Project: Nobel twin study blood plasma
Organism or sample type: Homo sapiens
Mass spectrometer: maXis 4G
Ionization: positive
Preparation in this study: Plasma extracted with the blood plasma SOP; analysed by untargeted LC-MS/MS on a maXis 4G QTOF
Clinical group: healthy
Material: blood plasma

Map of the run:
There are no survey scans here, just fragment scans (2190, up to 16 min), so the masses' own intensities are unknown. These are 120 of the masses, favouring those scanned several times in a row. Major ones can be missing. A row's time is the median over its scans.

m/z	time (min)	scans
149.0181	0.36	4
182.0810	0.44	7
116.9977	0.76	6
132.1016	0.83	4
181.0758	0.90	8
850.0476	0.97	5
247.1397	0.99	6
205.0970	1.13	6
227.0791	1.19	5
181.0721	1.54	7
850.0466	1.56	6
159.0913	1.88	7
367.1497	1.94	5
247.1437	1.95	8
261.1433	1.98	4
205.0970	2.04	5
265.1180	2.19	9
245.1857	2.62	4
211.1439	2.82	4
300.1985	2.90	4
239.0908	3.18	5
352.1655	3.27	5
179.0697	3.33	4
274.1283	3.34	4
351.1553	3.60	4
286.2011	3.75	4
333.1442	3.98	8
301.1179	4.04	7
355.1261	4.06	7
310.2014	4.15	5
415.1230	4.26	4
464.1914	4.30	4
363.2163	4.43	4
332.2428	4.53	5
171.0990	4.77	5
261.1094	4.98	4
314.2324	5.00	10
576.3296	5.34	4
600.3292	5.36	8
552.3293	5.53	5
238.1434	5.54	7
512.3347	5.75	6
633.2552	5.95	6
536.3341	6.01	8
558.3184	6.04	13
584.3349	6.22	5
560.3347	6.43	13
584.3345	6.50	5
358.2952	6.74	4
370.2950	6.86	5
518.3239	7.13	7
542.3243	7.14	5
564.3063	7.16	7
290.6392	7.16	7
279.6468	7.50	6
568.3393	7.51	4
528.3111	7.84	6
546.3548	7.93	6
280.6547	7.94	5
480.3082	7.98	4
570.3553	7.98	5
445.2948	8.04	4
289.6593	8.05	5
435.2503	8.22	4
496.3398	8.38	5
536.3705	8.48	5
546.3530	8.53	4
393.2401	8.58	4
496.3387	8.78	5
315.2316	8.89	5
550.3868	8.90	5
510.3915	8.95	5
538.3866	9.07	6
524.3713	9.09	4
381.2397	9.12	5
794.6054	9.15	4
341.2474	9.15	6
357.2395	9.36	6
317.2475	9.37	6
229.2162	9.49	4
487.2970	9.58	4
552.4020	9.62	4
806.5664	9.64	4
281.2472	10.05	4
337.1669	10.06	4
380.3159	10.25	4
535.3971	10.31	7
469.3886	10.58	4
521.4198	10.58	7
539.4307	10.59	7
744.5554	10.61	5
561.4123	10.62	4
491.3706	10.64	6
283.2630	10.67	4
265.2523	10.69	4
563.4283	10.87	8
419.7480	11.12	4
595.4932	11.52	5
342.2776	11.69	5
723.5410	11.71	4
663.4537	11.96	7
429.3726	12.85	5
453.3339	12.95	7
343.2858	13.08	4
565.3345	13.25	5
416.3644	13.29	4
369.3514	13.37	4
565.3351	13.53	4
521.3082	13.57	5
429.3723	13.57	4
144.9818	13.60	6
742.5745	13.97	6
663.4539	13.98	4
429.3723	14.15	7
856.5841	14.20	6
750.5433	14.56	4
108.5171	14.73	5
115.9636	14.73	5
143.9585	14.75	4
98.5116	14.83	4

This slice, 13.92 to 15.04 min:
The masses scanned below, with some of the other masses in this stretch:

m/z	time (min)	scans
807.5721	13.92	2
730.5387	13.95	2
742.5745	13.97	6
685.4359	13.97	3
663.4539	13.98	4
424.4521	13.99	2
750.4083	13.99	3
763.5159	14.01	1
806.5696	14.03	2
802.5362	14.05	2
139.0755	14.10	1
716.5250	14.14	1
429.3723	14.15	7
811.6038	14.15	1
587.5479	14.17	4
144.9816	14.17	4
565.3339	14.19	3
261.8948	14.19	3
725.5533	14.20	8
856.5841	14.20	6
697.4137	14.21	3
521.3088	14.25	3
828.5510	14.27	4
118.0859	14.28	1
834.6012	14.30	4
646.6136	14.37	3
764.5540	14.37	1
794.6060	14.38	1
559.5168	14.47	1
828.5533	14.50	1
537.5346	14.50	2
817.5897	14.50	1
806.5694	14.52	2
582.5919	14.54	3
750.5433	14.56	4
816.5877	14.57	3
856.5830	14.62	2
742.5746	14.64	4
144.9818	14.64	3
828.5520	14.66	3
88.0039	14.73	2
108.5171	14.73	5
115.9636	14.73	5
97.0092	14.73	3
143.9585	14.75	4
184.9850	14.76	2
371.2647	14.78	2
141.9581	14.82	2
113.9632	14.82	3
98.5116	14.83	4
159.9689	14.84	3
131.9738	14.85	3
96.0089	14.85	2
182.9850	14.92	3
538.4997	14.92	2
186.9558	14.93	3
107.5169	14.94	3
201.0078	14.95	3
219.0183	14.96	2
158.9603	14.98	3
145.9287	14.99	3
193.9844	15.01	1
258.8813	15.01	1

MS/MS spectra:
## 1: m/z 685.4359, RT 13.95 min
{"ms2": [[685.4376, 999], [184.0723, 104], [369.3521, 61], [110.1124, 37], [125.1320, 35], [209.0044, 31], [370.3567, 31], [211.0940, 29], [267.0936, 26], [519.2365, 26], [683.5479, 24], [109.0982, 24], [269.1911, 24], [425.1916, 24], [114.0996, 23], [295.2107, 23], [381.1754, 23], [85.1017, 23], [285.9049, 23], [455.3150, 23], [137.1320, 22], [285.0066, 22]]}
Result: Low-mass fragments fit 137.1320 C10H17+, 125.1320 C9H17+.

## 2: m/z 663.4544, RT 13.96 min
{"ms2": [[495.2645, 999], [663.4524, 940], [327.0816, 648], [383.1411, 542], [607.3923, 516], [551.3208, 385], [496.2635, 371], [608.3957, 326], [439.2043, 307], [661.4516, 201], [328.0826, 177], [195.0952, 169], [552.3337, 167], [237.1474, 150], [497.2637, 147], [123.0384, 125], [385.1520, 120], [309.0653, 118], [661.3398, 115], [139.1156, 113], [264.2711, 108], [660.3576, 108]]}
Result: The ion is C42H64O4P+.

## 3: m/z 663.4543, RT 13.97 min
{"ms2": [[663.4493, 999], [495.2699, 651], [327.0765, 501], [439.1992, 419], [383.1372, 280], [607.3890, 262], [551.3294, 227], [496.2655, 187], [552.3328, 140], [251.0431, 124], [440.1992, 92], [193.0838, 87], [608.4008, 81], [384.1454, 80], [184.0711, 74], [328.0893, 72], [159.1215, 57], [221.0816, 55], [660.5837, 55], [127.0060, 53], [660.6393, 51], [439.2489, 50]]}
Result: The ion is C42H64O4P+. A better scan would help confirm this.

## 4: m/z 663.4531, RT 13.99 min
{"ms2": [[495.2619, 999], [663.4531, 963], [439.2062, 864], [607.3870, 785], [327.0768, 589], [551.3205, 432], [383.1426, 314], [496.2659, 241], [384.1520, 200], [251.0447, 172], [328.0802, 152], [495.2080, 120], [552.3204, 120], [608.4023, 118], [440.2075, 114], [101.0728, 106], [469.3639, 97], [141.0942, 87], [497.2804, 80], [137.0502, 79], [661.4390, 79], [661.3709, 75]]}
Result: The ion is C42H64O4P+.

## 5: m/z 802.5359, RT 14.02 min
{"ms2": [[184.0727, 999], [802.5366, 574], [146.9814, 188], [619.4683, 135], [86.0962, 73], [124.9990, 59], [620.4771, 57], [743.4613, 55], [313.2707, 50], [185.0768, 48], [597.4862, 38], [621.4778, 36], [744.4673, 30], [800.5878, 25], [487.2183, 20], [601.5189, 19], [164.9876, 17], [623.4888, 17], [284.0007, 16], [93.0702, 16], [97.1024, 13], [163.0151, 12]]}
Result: Best ion formula, uncertain: C44H78NNaO8P+. (p = 0.87). Likely class: Glycerophospholipids.
Fragment ions: 86.0962 = C5H12N+ | 146.9814 = C2H5NaO4P+ | 743.4613 = C41H69NaO8P+ loss of C3H9N | 802.5366 = C44H78NNaO8P+ (precursor)

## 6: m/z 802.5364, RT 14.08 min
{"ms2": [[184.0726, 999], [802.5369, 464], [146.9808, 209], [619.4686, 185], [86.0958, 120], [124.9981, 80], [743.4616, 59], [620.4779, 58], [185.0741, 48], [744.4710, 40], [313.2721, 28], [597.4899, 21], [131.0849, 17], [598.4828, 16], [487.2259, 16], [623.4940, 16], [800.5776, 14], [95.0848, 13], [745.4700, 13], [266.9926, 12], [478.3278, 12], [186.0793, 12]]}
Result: Best ion formula, uncertain: C44H78NNaO8P+. (p = 0.87). Likely class: Glycerophospholipids.
Fragment ions: 86.0958 = C5H12N+ | 146.9808 = C2H5NaO4P+ | 743.4616 = C41H69NaO8P+ loss of C3H9N | 802.5369 = C44H78NNaO8P+ (precursor)

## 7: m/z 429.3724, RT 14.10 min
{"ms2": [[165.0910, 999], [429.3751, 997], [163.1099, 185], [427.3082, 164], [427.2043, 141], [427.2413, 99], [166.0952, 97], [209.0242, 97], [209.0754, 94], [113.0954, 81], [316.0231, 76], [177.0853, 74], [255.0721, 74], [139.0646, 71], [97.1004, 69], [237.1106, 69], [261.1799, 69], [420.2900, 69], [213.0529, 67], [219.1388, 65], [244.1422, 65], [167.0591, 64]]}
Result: Low-mass fragments fit 113.0954 C7H13O+, 97.1004 C7H13+.

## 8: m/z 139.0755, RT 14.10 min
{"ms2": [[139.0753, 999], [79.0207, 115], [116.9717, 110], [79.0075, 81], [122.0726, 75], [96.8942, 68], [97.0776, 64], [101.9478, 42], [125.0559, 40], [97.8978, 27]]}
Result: Best ion formula, uncertain: C8H11O2+. A better scan would help confirm this.

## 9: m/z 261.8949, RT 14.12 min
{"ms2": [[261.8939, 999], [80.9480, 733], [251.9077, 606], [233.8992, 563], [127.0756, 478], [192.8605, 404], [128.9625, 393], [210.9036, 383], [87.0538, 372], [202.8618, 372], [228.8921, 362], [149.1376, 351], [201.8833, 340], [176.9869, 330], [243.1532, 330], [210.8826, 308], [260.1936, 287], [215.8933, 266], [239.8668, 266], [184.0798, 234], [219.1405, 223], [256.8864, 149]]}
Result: Likely inorganic or metal-containing ion. (p = 0.65)

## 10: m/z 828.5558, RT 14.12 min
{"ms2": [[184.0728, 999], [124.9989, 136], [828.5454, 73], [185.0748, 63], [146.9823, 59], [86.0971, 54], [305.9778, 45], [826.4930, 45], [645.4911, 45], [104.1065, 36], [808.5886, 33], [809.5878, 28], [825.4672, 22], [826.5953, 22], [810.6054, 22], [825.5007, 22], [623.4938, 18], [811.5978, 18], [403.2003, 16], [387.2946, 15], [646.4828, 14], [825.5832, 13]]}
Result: Likely the lipid PC 40:9 (C48H78NO8P, [M+H]+). (p = 0.86).
Fragment ions: 124.9989 = C2H6O4P+ | 828.5454 = C48H79NO8P+ (precursor)

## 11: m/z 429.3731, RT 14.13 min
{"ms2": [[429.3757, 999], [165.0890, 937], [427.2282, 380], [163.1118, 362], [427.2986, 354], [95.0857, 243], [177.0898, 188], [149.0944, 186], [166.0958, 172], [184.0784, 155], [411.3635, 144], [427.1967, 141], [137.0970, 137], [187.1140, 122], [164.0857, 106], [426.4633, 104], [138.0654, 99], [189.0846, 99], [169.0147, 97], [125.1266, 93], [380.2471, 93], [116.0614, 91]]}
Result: Low-mass fragments fit 138.0654 C6H8N3O+.

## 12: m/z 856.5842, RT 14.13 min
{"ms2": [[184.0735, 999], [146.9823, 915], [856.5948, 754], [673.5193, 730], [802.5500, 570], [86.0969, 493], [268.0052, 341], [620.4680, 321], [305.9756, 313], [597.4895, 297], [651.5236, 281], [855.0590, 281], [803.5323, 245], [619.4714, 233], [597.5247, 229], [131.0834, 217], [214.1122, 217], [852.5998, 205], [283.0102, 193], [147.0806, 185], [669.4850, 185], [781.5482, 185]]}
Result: Tentatively the lipid PC 42:8;O (C50H84NO9P, [M+H-H2O]+). (p = 0.56).
Fragment ions: 86.0969 = C5H12N+ | 147.0806 = C10H11O+ | 597.4895 = C42H63NO+• | 597.5247 = C43H67N+• | 619.4714 = C41H63O4+ | 673.5193 = C48H67NO+• | 781.5482 = C48H78O6P+ loss of C2H5NO2 | 802.5500 = C50H77NO5P+ loss of 3 H2O | 803.5323 = C50H76O6P+ loss of 2 H2O + NH3

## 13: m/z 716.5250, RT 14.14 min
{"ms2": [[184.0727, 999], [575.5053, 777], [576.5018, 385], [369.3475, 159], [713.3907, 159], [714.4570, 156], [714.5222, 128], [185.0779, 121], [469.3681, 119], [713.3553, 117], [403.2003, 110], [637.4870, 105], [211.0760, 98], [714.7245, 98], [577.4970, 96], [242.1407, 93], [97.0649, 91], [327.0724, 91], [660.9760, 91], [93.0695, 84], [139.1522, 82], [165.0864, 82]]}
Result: Neutral losses: C2H8NO4P to 575.5053. Low-mass fragments fit 97.0649 C6H9O+, 93.0695 C7H9+.

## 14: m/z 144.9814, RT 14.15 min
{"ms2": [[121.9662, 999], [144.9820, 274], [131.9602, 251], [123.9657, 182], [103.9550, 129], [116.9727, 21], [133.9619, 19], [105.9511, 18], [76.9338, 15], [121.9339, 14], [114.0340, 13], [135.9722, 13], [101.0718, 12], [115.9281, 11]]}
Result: Likely inorganic or metal-containing ion. (p = 0.80)

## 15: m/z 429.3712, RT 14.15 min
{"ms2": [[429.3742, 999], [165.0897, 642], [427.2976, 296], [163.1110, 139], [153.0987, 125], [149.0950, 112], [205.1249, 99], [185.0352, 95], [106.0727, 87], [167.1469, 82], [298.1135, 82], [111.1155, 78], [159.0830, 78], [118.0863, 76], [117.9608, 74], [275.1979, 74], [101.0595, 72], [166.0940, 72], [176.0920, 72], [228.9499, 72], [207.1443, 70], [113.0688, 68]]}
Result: Low-mass fragments fit 163.1110 C11H15O+, 118.0863 C5H12NO2+, 101.0595 C5H9O2+.

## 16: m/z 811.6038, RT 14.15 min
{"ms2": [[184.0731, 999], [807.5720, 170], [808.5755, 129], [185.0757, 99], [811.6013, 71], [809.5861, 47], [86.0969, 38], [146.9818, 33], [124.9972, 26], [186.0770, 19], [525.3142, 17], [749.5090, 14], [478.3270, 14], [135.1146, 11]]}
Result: Likely the lipid PC 38:4 (C46H84NO8P, [M+H]+). The selected precursor is its M+1 isotope peak. (p = 0.87)

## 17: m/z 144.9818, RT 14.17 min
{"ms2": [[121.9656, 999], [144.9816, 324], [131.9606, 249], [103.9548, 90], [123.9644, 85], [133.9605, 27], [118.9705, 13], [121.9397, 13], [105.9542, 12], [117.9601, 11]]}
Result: Likely inorganic or metal-containing ion. (p = 0.80)

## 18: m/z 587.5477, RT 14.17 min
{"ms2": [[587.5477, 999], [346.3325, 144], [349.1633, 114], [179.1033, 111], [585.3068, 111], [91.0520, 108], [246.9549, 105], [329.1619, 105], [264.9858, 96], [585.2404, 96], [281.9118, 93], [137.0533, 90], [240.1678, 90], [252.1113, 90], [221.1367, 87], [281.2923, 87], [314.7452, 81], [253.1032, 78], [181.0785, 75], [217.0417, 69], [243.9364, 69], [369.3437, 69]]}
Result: Best ion formula, uncertain: C36H72N2NaO2+. This ion alone may not settle the call.

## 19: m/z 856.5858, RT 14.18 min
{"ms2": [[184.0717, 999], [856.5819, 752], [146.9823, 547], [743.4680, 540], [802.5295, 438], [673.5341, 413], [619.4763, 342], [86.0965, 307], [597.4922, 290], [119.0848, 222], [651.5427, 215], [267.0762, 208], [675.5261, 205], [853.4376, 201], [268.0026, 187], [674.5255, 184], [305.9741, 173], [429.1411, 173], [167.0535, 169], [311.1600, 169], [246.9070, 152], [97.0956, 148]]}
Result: Best ion formula, uncertain: C50H83NO8P+. A better scan would help confirm this.

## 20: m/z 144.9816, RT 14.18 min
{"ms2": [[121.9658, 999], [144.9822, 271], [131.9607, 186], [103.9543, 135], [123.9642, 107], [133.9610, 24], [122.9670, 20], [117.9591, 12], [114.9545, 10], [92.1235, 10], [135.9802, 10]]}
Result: Likely inorganic or metal-containing ion. (p = 0.80)

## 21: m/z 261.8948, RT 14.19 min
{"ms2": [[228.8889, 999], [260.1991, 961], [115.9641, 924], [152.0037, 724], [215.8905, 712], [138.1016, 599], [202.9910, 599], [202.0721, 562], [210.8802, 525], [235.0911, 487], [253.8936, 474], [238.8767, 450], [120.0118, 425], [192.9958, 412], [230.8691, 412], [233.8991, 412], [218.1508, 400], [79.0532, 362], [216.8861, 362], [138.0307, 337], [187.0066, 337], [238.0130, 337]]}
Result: Best ion formula, uncertain: C4H2BrNNaO6+. A better scan would help confirm this. Some main peaks are unassigned, so the spectrum may be mixed.

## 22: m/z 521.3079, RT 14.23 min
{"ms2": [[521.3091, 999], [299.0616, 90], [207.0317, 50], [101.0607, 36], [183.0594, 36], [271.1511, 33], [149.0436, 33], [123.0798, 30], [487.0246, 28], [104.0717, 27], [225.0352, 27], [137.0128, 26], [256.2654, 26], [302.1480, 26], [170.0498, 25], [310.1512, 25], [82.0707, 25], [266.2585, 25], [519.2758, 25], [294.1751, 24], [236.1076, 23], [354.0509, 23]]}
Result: Likely siloxane background ion. A better scan would help confirm this. (p = 0.93)

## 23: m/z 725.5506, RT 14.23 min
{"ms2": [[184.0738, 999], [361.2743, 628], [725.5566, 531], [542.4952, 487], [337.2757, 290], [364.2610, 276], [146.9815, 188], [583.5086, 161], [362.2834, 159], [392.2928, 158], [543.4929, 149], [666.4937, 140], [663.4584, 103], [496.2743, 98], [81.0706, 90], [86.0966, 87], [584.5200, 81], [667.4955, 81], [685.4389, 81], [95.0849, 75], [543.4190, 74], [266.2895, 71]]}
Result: Low-mass fragments fit 95.0849 C7H11+, 86.0966 C5H12N+.

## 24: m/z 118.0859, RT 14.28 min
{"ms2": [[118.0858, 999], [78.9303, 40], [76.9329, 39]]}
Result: Best ion formula, uncertain: C5H12NO2+. A better scan would help confirm this.

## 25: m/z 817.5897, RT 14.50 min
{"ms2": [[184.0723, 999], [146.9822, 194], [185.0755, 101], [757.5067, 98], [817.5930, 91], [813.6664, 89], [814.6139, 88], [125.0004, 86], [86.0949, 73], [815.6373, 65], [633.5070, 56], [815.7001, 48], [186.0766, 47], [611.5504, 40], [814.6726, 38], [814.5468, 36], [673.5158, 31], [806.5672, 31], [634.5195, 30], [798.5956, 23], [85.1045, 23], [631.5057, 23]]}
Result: Tentatively the lipid PC O-40:8 (C48H82NO7P, [M+H]+). The selected precursor is its M+1 isotope peak. (p = 0.63)

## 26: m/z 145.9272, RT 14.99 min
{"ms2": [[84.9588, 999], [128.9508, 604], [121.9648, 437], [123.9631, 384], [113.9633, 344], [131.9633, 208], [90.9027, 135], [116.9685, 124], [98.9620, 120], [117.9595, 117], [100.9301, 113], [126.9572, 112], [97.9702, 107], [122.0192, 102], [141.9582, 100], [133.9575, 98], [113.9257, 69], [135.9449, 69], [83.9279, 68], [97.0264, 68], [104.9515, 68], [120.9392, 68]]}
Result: Likely inorganic or metal-containing ion. (p = 0.65)

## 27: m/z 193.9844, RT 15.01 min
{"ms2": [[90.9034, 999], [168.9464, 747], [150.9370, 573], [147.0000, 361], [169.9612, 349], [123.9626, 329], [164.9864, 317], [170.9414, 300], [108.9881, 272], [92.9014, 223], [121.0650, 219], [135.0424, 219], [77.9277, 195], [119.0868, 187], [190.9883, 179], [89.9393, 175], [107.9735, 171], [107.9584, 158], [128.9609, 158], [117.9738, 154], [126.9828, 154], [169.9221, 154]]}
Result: Likely inorganic or metal-containing ion. (p = 0.65)

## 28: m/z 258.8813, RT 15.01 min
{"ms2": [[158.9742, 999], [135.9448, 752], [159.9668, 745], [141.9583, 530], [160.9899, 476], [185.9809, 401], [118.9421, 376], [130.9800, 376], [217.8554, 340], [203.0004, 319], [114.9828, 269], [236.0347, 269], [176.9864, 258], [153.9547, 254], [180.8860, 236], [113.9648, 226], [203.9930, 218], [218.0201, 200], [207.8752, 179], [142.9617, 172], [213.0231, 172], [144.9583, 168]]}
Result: Likely inorganic or metal-containing ion. (p = 0.65)

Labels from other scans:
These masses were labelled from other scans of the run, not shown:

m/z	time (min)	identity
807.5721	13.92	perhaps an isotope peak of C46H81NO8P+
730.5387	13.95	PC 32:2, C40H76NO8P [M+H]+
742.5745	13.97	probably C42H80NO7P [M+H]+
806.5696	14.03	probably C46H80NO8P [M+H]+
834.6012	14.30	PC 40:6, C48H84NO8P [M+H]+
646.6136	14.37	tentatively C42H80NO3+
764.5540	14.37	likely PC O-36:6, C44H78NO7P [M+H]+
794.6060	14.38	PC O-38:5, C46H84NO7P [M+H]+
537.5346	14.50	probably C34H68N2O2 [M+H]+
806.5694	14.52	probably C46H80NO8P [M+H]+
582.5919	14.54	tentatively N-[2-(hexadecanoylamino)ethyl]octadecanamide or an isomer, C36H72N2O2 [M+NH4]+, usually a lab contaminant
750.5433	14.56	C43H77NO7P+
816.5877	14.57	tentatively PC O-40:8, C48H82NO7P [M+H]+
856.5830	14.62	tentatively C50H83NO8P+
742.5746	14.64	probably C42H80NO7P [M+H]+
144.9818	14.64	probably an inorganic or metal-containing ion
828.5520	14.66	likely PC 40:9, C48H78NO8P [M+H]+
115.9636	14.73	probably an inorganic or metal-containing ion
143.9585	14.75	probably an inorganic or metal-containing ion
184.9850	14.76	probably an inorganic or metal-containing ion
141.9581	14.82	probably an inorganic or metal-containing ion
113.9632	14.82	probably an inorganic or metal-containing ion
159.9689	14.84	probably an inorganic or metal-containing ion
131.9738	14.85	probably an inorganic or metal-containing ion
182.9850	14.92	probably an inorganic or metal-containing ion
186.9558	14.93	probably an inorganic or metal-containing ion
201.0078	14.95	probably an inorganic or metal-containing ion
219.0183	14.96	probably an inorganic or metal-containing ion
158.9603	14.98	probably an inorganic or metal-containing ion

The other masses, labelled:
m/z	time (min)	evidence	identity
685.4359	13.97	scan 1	unknown
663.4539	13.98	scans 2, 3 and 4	probably C42H64O4P+
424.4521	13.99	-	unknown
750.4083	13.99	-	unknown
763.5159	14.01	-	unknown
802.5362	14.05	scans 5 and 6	tentatively C44H78NNaO8P+
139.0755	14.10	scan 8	tentatively C8H11O2+
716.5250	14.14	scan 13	unknown
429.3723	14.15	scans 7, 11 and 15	unknown
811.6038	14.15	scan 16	perhaps an isotope peak of C46H85NO8P+
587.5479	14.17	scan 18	tentatively C36H72N2NaO2+
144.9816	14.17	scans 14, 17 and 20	probably an inorganic or metal-containing ion
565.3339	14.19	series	probably a PEG-type polymer or detergent, in a series 44.026 Da apart in neutral mass
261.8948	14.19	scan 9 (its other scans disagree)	probably an inorganic or metal-containing ion
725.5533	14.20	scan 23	unknown
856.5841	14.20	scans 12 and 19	tentatively PC 42:8;O, C50H84NO9P [M+H-H2O]+
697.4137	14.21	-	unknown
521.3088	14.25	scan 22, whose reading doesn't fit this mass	probably a PEG-type polymer or detergent, in a series 44.026 Da apart in neutral mass
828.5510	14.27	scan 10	likely PC 40:9, C48H78NO8P [M+H]+
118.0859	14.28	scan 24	tentatively C5H12NO2+
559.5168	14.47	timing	probably [M+Na]+ of the molecule that gives 537.5346 (C34H68N2O2)
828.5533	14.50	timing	probably [M+Na]+ of the molecule that gives 806.5694 (C46H80NO8P)
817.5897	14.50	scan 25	perhaps an isotope peak of C48H83NO7P+
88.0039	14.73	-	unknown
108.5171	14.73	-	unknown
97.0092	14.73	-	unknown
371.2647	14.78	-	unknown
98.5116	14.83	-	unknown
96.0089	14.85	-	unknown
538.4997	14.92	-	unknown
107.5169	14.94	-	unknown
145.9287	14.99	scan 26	probably an inorganic or metal-containing ion
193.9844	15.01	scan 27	probably an inorganic or metal-containing ion
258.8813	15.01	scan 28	probably an inorganic or metal-containing ion

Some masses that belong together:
- At 14.50 min, 2 masses probably come from one molecule, C34H68N2O2: 537.5346 [M+H]+ and 559.5168 [M+Na]+.
- At 14.52 min, 2 masses probably come from one molecule, C46H80NO8P: 806.5694 [M+H]+ and 828.5533 [M+Na]+.